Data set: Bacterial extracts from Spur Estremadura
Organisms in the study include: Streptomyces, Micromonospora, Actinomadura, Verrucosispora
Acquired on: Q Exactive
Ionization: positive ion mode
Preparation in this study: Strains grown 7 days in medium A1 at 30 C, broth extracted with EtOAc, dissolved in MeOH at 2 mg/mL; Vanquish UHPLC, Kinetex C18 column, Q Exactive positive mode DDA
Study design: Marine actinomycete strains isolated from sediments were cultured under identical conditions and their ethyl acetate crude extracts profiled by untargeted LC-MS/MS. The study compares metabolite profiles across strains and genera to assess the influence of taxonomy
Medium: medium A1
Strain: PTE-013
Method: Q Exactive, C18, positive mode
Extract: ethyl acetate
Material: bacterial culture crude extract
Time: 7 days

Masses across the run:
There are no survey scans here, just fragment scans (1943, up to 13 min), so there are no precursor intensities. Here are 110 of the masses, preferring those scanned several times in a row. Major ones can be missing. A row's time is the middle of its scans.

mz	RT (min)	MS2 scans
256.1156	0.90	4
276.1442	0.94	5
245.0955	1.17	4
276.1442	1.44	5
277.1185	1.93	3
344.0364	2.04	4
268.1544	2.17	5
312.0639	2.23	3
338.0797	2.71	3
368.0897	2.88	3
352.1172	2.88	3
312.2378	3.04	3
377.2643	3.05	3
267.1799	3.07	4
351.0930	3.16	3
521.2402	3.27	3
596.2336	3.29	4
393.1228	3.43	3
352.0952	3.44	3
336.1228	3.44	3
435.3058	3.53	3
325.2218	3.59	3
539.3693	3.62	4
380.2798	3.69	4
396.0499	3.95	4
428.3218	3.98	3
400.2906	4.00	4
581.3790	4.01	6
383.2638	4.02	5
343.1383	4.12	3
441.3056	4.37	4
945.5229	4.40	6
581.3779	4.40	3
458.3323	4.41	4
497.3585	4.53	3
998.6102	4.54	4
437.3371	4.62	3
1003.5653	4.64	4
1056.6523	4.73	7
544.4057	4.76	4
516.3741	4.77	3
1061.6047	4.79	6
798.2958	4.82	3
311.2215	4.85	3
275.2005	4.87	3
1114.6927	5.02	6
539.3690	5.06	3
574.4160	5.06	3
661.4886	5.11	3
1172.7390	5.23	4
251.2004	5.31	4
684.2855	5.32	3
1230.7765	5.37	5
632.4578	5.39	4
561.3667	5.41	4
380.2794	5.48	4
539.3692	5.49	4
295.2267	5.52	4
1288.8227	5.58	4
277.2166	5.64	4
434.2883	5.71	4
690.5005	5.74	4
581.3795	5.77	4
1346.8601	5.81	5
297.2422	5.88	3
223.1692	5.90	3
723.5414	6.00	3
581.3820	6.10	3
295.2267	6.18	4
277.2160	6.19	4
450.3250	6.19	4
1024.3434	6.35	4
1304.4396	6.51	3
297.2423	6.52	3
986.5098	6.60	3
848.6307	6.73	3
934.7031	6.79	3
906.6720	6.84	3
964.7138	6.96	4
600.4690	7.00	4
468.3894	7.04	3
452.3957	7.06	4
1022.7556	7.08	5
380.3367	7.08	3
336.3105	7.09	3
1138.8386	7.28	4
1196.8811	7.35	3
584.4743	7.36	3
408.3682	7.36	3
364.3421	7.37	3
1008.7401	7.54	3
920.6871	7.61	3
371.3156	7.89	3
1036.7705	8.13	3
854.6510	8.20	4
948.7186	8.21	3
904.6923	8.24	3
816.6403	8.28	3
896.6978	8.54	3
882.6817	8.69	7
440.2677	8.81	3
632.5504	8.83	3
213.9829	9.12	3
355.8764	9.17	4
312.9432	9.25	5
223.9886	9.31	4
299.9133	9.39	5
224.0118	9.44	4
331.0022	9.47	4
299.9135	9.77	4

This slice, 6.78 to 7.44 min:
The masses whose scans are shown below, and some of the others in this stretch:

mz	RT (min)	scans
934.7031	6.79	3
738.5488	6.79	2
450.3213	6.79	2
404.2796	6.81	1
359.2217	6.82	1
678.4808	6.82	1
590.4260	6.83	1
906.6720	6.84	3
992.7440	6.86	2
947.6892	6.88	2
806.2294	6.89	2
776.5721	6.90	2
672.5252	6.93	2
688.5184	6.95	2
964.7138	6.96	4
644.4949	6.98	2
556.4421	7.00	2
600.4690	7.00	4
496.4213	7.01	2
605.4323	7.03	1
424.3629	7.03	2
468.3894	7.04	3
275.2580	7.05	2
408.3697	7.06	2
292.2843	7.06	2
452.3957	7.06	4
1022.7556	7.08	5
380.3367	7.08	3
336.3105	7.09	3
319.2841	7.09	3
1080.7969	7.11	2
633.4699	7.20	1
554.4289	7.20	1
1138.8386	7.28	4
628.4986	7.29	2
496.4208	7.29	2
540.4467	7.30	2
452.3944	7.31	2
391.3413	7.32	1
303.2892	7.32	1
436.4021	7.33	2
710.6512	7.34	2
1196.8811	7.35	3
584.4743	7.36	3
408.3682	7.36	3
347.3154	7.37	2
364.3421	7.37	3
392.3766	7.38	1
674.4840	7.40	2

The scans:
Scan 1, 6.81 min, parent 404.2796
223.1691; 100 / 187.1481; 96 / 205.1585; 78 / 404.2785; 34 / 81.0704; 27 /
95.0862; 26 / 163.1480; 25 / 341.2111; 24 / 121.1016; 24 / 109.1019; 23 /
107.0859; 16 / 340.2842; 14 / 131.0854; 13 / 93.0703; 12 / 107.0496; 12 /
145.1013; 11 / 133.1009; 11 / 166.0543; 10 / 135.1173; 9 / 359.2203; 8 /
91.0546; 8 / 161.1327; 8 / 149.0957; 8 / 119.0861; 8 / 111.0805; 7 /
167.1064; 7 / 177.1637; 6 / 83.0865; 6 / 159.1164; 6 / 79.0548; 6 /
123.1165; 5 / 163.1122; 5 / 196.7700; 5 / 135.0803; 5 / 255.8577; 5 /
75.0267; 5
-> Best ion formula, uncertain: C24H38NO4+.
Peak assignments:
  79.0548 C6H7+
  81.0704 C6H9+
  83.0865 C6H11+
  91.0546 C7H7+
  93.0703 C7H9+
  95.0862 C7H11+
  107.0496 C7H7O+
  107.0859 C8H11+
  109.1019 C8H13+
  111.0805 C7H11O+
  119.0861 C9H11+
  121.1016 C9H13+
  123.1165 C9H15+
  131.0854 C10H11+
  133.1009 C10H13+
  135.0803 C9H11O+
  135.1173 C10H15+
  145.1013 C11H13+
  149.0957 C10H13O+
  159.1164 C12H15+
  161.1327 C12H17+
  163.1122 C11H15O+
  163.1480 C12H19+
  167.1064 C10H15O2+
  177.1637 C13H21+
  187.1481 C14H19+
  205.1585 C14H21O+
  223.1691 C14H23O2+
  341.2111 C22H29O3+
  404.2785 C24H38NO4+ precursor

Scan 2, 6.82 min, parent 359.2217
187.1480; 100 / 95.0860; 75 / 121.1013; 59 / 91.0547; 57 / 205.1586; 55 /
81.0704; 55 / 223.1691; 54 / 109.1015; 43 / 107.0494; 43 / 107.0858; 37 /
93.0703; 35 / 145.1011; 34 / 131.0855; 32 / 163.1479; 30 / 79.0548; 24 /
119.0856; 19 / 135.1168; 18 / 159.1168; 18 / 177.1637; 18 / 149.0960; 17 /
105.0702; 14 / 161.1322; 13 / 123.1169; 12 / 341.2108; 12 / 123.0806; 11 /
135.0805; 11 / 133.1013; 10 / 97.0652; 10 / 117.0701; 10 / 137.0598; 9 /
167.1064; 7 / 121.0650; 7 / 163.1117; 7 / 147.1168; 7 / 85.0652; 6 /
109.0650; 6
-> Ion formula C22H31O4+; adduct and structure open. Another ion of the same compound would help confirm this.
Peak assignments:
  79.0548 C6H7+
  81.0704 C6H9+
  85.0652 C5H9O+
  91.0547 C7H7+
  93.0703 C7H9+
  95.0860 C7H11+
  97.0652 C6H9O+
  105.0702 C8H9+
  107.0494 C7H7O+
  107.0858 C8H11+
  109.0650 C7H9O+
  109.1015 C8H13+
  117.0701 C9H9+
  119.0856 C9H11+
  121.0650 C8H9O+
  121.1013 C9H13+
  123.0806 C8H11O+
  123.1169 C9H15+
  131.0855 C10H11+
  133.1013 C10H13+
  135.0805 C9H11O+
  135.1168 C10H15+
  137.0598 C8H9O2+
  145.1011 C11H13+
  147.1168 C11H15+
  149.0960 C10H13O+
  159.1168 C12H15+
  161.1322 C12H17+
  163.1117 C11H15O+
  163.1479 C12H19+
  167.1064 C10H15O2+
  177.1637 C13H21+
  187.1480 C14H19+
  205.1586 C14H21O+
  223.1691 C14H23O2+
  341.2108 C22H29O3+

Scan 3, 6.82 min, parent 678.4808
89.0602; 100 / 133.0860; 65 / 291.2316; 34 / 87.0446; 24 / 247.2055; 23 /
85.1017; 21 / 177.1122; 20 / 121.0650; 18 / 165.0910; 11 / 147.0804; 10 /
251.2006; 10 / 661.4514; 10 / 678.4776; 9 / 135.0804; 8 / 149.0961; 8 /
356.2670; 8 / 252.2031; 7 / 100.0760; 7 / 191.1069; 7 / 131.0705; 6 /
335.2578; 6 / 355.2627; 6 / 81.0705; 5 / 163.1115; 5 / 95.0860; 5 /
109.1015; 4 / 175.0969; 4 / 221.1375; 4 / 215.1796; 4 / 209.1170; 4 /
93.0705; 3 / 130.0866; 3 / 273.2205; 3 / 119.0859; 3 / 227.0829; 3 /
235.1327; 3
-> Ion formula C35H68NO11+; adduct and structure open.
Peak assignments:
  81.0705 C6H9+
  85.1017 C6H13+
  87.0446 C4H7O2+
  89.0602 C4H9O2+
  95.0860 C7H11+
  109.1015 C8H13+
  121.0650 C8H9O+
  131.0705 C6H11O3+
  133.0860 C6H13O3+
  135.0804 C9H11O+
  147.0804 C10H11O+
  149.0961 C10H13O+
  163.1115 C11H15O+
  165.0910 C10H13O2+
  177.1122 C8H17O4+
  191.1069 C12H15O2+
  247.2055 C17H27O+
  251.2006 C16H27O2+
  291.2316 C19H31O2+
  335.2578 C21H35O3+
  355.2627 C24H35O2+
  661.4514 C35H65O11+
  678.4776 C35H68NO11+ precursor

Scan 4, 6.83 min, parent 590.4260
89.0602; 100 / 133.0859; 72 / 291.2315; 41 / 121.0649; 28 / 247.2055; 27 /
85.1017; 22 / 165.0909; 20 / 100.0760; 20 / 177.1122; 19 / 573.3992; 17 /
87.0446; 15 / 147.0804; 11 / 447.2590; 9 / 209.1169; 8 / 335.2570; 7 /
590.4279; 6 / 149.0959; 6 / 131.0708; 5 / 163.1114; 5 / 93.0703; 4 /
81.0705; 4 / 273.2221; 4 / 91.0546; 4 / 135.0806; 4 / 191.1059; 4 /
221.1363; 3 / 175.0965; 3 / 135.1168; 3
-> Ion formula C31H60NO9+; adduct and structure open. Class: Phenol ethers.
Peak assignments:
  85.1017 C6H13+
  87.0446 C4H7O2+
  93.0703 C7H9+
  121.0649 C8H9O+
  131.0708 C6H11O3+
  147.0804 C10H11O+
  149.0959 C10H13O+
  163.1114 C11H15O+
  165.0909 C10H13O2+
  209.1169 C12H17O3+
  247.2055 C17H27O+
  291.2315 C19H31O2+
  447.2590 C22H39O9+
  573.3992 C31H57O9+
  590.4279 C31H60NO9+ precursor

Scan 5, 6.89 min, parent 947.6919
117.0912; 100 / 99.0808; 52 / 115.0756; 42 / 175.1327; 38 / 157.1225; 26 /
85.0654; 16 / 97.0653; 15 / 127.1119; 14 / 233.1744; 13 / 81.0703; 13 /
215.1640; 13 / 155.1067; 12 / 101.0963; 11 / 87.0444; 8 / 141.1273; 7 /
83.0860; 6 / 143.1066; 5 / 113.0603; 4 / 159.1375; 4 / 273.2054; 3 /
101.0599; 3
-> Likely CC(O)COC(C)COC(C)COC(C)COC(C)COC(C)COC(C)COC(C)COC(C)COC(C)COC(C)COC(C)COC(C)COC(C)COC(C)COC(C)CO (C48H98O17, [M+H]+). Class: Organooxygen compounds.
Candidates for C48H98O17 [M+H]+, with the chance of each:
  CC(O)COC(C)COC(C)COC(C)COC(C)COC(C)COC(C)COC(C)COC(C)COC(C)COC(C)COC(C)COC(C)COC(C)COC(C)COC(C)CO (73%)
  OCCCOCCCOCCCOCCCOCCCOCCCOCCCOCCCOCCCOCCCOCCCOCCCOCCCOCCCOCCCOCCCO (6%)
  not listed (21%)
Peak assignments:
  81.0703 C6H9+
  83.0860 C6H11+
  85.0654 C5H9O+
  87.0444 C4H7O2+
  97.0653 C6H9O+
  99.0808 C6H11O+
  101.0963 C6H13O+
  113.0603 C6H9O2+
  115.0756 C6H11O2+
  117.0912 C6H13O2+
  127.1119 C8H15O+
  141.1273 C9H17O+
  143.1066 C8H15O2+
  155.1067 C9H15O2+
  157.1225 C9H17O2+
  175.1327 C9H19O3+
  215.1640 C12H23O3+
  233.1744 C12H25O4+

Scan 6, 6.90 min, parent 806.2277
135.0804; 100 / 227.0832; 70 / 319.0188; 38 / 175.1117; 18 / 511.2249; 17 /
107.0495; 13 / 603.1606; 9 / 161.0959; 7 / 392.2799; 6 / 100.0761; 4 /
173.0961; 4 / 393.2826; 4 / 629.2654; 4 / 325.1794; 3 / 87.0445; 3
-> Fragments with one fitting formula: 135.0804 C9H11O+, 107.0495 C7H7O+.

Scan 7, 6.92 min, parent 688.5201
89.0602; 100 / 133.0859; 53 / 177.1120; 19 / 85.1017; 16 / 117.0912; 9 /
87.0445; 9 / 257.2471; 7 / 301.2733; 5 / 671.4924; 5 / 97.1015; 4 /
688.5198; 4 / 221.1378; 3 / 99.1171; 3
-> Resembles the [M+NH4]+ spectrum of Polidocanol (CCCCCCCCCCCCOCCOCCOCCOCCOCCOCCOCCOCCOCCO, m/z 600.4681); the precursor differs by +C4H8O2. Likely C34H70O12, observed as [M+NH4]+. The scaffold is a hypothesis.
Peak assignments:
  85.1017 C6H13+
  87.0445 C4H7O2+
  89.0602 C4H9O2+
  97.1015 C7H13+
  99.1171 C7H15+
  117.0912 C6H13O2+
  133.0859 C6H13O3+
  177.1120 C8H17O4+
  221.1378 C10H21O5+
  257.2471 C16H33O2+
  301.2733 C18H37O3+
  671.4924 C34H71O12+
  688.5198 C34H74NO12+ precursor

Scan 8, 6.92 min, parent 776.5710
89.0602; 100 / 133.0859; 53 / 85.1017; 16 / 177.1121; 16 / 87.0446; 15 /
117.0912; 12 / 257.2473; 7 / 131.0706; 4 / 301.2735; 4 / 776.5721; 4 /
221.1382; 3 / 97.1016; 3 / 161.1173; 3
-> Ion C38H82NO14+, likely [M+NH4]+ of C38H78O14; structure open. Class: Organooxygen compounds.
Peak assignments:
  85.1017 C6H13+
  87.0446 C4H7O2+
  89.0602 C4H9O2+
  117.0912 C6H13O2+
  131.0706 C6H11O3+
  133.0859 C6H13O3+
  177.1121 C8H17O4+
  257.2473 C16H33O2+
  776.5721 C38H82NO14+ precursor

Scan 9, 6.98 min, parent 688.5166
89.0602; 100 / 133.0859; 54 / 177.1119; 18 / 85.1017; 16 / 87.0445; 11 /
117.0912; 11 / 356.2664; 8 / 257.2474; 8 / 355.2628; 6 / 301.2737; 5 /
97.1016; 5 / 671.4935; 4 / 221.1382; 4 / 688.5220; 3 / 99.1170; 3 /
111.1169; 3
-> Ion C34H74NO12+, likely [M+NH4]+ of C34H70O12; structure open. Class: Organooxygen compounds.
Candidates for C34H70O12 [M+NH4]+, with the chance of each:
  CCCCCCCCCCCCOCCOCCOCCOCCOCCOCCOCCOCCOCCOCCOCCO (50%)
  not listed (50%)
Peak assignments:
  85.1017 C6H13+
  87.0445 C4H7O2+
  89.0602 C4H9O2+
  97.1016 C7H13+
  117.0912 C6H13O2+
  133.0859 C6H13O3+
  177.1119 C8H17O4+
  257.2474 C16H33O2+
  301.2737 C18H37O3+
  355.2628 C24H35O2+
  671.4935 C34H71O12+
  688.5220 C34H74NO12+ precursor

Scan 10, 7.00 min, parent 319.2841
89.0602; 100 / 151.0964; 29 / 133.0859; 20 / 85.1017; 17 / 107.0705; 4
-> Level 2: Triethylene Glycol Monododecyl Ether | C18H38O4 | [M+H]+ | CCCCCCCCCCCCOCCOCCOCCO The spectrum does not place double bonds or branches.
Peak assignments:
  85.1017 C6H13+
  107.0705 C4H11O3+
  151.0964 C6H15O4+

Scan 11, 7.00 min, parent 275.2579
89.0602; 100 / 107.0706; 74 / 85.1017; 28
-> Ion formula C16H35O3+; adduct and structure open. Class: Organooxygen compounds.
Peak assignments:
  85.1017 C6H13+
  107.0706 C4H11O3+

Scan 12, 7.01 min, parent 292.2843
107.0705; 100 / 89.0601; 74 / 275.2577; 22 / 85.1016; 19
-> [M+NH4]+ of C16H34O3; a weak lead is 2-(2-dodecoxyethoxy)ethanol, CCCCCCCCCCCCOCCOCCO or something close to it. Class: Organooxygen compounds.
Peak assignments:
  85.1016 C6H13+
  107.0705 C4H11O3+
  275.2577 C16H35O3+

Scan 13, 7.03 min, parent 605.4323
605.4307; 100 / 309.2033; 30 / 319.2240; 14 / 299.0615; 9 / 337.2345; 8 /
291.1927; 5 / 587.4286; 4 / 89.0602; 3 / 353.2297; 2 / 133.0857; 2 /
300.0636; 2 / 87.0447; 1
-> Fragments with one fitting formula: 133.0857 C6H13O3+, 89.0602 C4H9O2+.

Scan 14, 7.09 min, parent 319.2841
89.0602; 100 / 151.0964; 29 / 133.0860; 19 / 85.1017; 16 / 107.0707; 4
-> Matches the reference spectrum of Triethylene Glycol Monododecyl Ether. Formula C18H38O4, ion [M+H]+, structure CCCCCCCCCCCCOCCOCCOCCO. Chain, branch and double-bond positions are not determined.
Peak assignments:
  85.1017 C6H13+
  107.0707 C4H11O3+
  151.0964 C6H15O4+

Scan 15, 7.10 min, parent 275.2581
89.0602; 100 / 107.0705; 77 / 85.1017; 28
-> Elutes with scan 12, and the two masses fit one molecule, C16H34O3, as [M+NH4]+ there and [M+H]+ here. The ion is then C16H35O3+.
Peak assignments:
  85.1017 C6H13+
  107.0705 C4H11O3+

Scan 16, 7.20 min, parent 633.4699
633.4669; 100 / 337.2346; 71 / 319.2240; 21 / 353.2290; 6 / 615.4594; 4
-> Best ion formula, uncertain: C36H66NaO7+. Class: Fatty Acyls.
Peak assignments:
  319.2240 C18H32NaO3+
  337.2346 C18H34NaO4+
  353.2290 C18H34NaO5+
  615.4594 C36H64NaO6+
  633.4669 C36H66NaO7+ precursor

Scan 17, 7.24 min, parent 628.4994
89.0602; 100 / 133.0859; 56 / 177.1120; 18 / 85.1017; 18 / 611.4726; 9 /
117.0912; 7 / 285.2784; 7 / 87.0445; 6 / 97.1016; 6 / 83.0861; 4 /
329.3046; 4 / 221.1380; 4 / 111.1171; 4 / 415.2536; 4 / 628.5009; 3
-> Level 3: related to the [M+NH4]+ ion of Polidocanol, CCCCCCCCCCCCOCCOCCOCCOCCOCCOCCOCCOCCOCCO, with +C2H4 (+28.0313 Da). Likely C32H66O10, observed as [M+NH4]+. Most simply C2H4 more (chain two carbons longer, or two methyls), position undetermined.
Peak assignments:
  83.0861 C6H11+
  85.1017 C6H13+
  87.0445 C4H7O2+
  89.0602 C4H9O2+
  97.1016 C7H13+
  111.1171 C8H15+
  117.0912 C6H13O2+
  133.0859 C6H13O3+
  177.1120 C8H17O4+
  221.1380 C10H21O5+
  285.2784 C18H37O2+
  329.3046 C20H41O3+
  415.2536 C18H39O10+
  611.4726 C32H67O10+
  628.5009 C32H70NO10+ precursor

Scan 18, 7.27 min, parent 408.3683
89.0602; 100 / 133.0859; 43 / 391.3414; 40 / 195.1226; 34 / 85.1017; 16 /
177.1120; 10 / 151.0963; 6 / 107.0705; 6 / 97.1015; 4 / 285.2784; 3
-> [M+NH4]+ of C22H46O5; a weak lead is 2-[2-[2-(2-tetradecoxyethoxy)ethoxy]ethoxy]ethanol, CCCCCCCCCCCCCCOCCOCCOCCOCCO or something close to it. Class: Organooxygen compounds.
Peak assignments:
  85.1017 C6H13+
  107.0705 C4H11O3+
  151.0963 C6H15O4+
  195.1226 C8H19O5+
  391.3414 C22H47O5+

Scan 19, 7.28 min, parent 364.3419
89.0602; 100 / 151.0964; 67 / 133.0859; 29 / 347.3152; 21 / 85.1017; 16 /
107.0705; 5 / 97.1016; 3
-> [M+NH4]+ of C20H42O4; a weak lead is 2-[2-(2-tetradecoxyethoxy)ethoxy]ethanol, CCCCCCCCCCCCCCOCCOCCOCCO or something close to it. Class: Organooxygen compounds.
Peak assignments:
  85.1017 C6H13+
  107.0705 C4H11O3+
  151.0964 C6H15O4+
  347.3152 C20H43O4+

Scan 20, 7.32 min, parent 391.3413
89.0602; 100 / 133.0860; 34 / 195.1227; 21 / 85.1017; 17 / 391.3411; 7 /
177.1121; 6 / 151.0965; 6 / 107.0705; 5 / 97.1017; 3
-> Appears at about the same time as scan 18, and together they fit one molecule, C22H46O5, as [M+NH4]+ there and [M+H]+ here. That would make the ion C22H47O5+.
Peak assignments:
  85.1017 C6H13+
  107.0705 C4H11O3+
  151.0965 C6H15O4+
  195.1227 C8H19O5+
  391.3411 C22H47O5+ precursor

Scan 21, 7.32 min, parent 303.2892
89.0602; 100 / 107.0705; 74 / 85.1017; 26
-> Ion formula C18H39O3+; adduct and structure open.
Peak assignments:
  85.1017 C6H13+
  107.0705 C4H11O3+

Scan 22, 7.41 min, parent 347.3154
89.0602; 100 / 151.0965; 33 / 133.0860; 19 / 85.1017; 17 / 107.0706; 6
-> Appears at about the same time as scan 19, and together they fit one molecule, C20H42O4, as [M+NH4]+ there and [M+H]+ here. That would make the ion C20H43O4+.
Peak assignments:
  85.1017 C6H13+
  107.0706 C4H11O3+
  151.0965 C6H15O4+

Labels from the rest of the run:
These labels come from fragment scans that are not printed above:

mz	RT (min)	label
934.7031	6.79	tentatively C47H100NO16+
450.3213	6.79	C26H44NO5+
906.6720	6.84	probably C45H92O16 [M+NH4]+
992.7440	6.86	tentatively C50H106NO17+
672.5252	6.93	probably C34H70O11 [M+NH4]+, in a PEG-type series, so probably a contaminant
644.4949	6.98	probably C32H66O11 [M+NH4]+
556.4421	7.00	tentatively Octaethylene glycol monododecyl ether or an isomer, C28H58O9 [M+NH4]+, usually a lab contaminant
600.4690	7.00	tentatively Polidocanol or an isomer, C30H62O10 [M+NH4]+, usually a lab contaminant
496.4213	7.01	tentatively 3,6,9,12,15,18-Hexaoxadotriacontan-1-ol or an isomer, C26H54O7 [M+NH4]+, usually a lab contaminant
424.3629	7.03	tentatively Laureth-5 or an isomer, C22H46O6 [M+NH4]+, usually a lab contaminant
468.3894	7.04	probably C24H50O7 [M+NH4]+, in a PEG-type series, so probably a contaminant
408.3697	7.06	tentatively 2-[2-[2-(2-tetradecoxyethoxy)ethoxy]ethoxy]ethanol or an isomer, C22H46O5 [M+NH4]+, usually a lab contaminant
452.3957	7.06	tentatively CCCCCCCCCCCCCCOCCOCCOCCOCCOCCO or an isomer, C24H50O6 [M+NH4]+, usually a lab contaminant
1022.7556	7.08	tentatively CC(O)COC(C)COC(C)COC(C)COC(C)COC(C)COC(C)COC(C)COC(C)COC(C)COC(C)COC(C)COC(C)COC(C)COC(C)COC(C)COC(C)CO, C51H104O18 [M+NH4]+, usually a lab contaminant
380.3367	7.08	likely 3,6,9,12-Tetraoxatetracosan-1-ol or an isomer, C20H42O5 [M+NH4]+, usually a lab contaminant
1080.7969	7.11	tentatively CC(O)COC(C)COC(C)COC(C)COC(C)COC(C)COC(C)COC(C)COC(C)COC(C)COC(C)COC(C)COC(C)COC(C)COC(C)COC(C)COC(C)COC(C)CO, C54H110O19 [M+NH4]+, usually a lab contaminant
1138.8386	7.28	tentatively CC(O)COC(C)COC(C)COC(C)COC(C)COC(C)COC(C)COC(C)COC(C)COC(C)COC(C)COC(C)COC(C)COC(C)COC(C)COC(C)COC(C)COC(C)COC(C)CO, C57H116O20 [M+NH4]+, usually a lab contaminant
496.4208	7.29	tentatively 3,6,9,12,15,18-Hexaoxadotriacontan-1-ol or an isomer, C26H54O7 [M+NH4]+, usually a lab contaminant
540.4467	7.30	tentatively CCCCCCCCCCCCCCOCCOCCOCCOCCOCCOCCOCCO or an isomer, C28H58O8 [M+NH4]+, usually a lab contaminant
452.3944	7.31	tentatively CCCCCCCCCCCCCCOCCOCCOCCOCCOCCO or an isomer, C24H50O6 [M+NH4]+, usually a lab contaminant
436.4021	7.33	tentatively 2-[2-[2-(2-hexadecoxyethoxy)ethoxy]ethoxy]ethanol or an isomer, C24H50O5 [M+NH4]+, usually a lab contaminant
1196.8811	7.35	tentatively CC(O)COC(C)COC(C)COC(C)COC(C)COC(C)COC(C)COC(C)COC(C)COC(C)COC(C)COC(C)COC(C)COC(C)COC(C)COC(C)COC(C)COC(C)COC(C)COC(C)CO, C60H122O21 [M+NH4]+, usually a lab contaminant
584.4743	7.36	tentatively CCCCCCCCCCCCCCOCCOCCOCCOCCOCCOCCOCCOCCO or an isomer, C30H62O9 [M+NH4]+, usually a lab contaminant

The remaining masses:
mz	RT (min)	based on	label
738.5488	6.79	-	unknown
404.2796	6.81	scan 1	tentatively C24H38NO4+
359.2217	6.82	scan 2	probably C22H31O4+
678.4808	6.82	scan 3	C35H68NO11+
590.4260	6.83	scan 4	C31H60NO9+
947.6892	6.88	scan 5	likely CC(O)COC(C)COC(C)COC(C)COC(C)COC(C)COC(C)COC(C)COC(C)COC(C)COC(C)COC(C)COC(C)COC(C)COC(C)COC(C)CO, C48H98O17 [M+H]+, usually a lab contaminant
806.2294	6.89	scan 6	unknown
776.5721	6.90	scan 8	probably C38H78O14 [M+NH4]+
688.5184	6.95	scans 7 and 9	probably C34H70O12 [M+NH4]+
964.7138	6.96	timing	probably [M+NH4]+ of the molecule that gives 947.6892 (C48H98O17), usually a lab contaminant
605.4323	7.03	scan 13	unknown
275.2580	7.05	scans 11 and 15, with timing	probably [M+H]+ of the molecule that gives 292.2843 (tentatively 2-(2-dodecoxyethoxy)ethanol or an isomer), usually a lab contaminant
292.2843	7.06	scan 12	tentatively 2-(2-dodecoxyethoxy)ethanol or an isomer, C16H34O3 [M+NH4]+, usually a lab contaminant
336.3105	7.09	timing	probably [M+NH4]+ of the molecule that gives 319.2841 (putatively Triethylene Glycol Monododecyl Ether or an isomer), usually a lab contaminant
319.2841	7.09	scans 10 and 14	putatively Triethylene Glycol Monododecyl Ether or an isomer, C18H38O4 [M+H]+, usually a lab contaminant
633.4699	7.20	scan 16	tentatively C36H66NaO7+
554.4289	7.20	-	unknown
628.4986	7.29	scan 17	probably C32H66O10 [M+NH4]+, in a PEG-type series, so probably a contaminant
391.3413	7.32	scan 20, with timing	probably [M+H]+ of the molecule that gives 408.3682 (C22H46O5), usually a lab contaminant
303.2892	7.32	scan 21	C18H39O3+
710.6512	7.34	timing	probably [2M+NH4]+ of the molecule that gives 364.3421 (tentatively 2-[2-(2-tetradecoxyethoxy)ethoxy]ethanol or an isomer), usually a lab contaminant
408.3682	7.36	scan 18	tentatively 2-[2-[2-(2-tetradecoxyethoxy)ethoxy]ethoxy]ethanol or an isomer, C22H46O5 [M+NH4]+, usually a lab contaminant
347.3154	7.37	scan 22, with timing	probably [M+H]+ of the molecule that gives 364.3421 (tentatively 2-[2-(2-tetradecoxyethoxy)ethoxy]ethanol or an isomer), usually a lab contaminant
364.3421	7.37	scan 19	tentatively 2-[2-(2-tetradecoxyethoxy)ethoxy]ethanol or an isomer, C20H42O4 [M+NH4]+, usually a lab contaminant
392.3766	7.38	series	probably a PEG-type polymer or detergent, in a series with steps of C2H4O
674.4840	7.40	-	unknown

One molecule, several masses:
- At 6.88 min, 2 masses probably come from one molecule, likely CC(O)COC(C)COC(C)COC(C)COC(C)COC(C)COC(C)COC(C)COC(C)COC(C)COC(C)COC(C)COC(C)COC(C)COC(C)COC(C)CO (C48H98O17), usually a lab contaminant: 947.6892 [M+H]+ and 964.7138 [M+NH4]+.
- At 7.06 min, 2 masses probably come from one molecule, tentatively 2-(2-dodecoxyethoxy)ethanol or an isomer (C16H34O3), usually a lab contaminant: 292.2843 [M+NH4]+ and 275.2580 [M+H]+.
- At 7.09 min, 2 masses probably come from one molecule, putatively Triethylene Glycol Monododecyl Ether or an isomer (C18H38O4), usually a lab contaminant: 319.2841 [M+H]+ and 336.3105 [M+NH4]+.
- At 7.36 min, 2 masses probably come from one molecule, tentatively 2-[2-[2-(2-tetradecoxyethoxy)ethoxy]ethoxy]ethanol or an isomer (C22H46O5), usually a lab contaminant: 408.3682 [M+NH4]+ and 391.3413 [M+H]+.
- At 7.37 min, 3 masses probably come from one molecule, tentatively 2-[2-(2-tetradecoxyethoxy)ethoxy]ethanol or an isomer (C20H42O4), usually a lab contaminant: 364.3421 [M+NH4]+, 347.3154 [M+H]+ and 710.6512 [2M+NH4]+.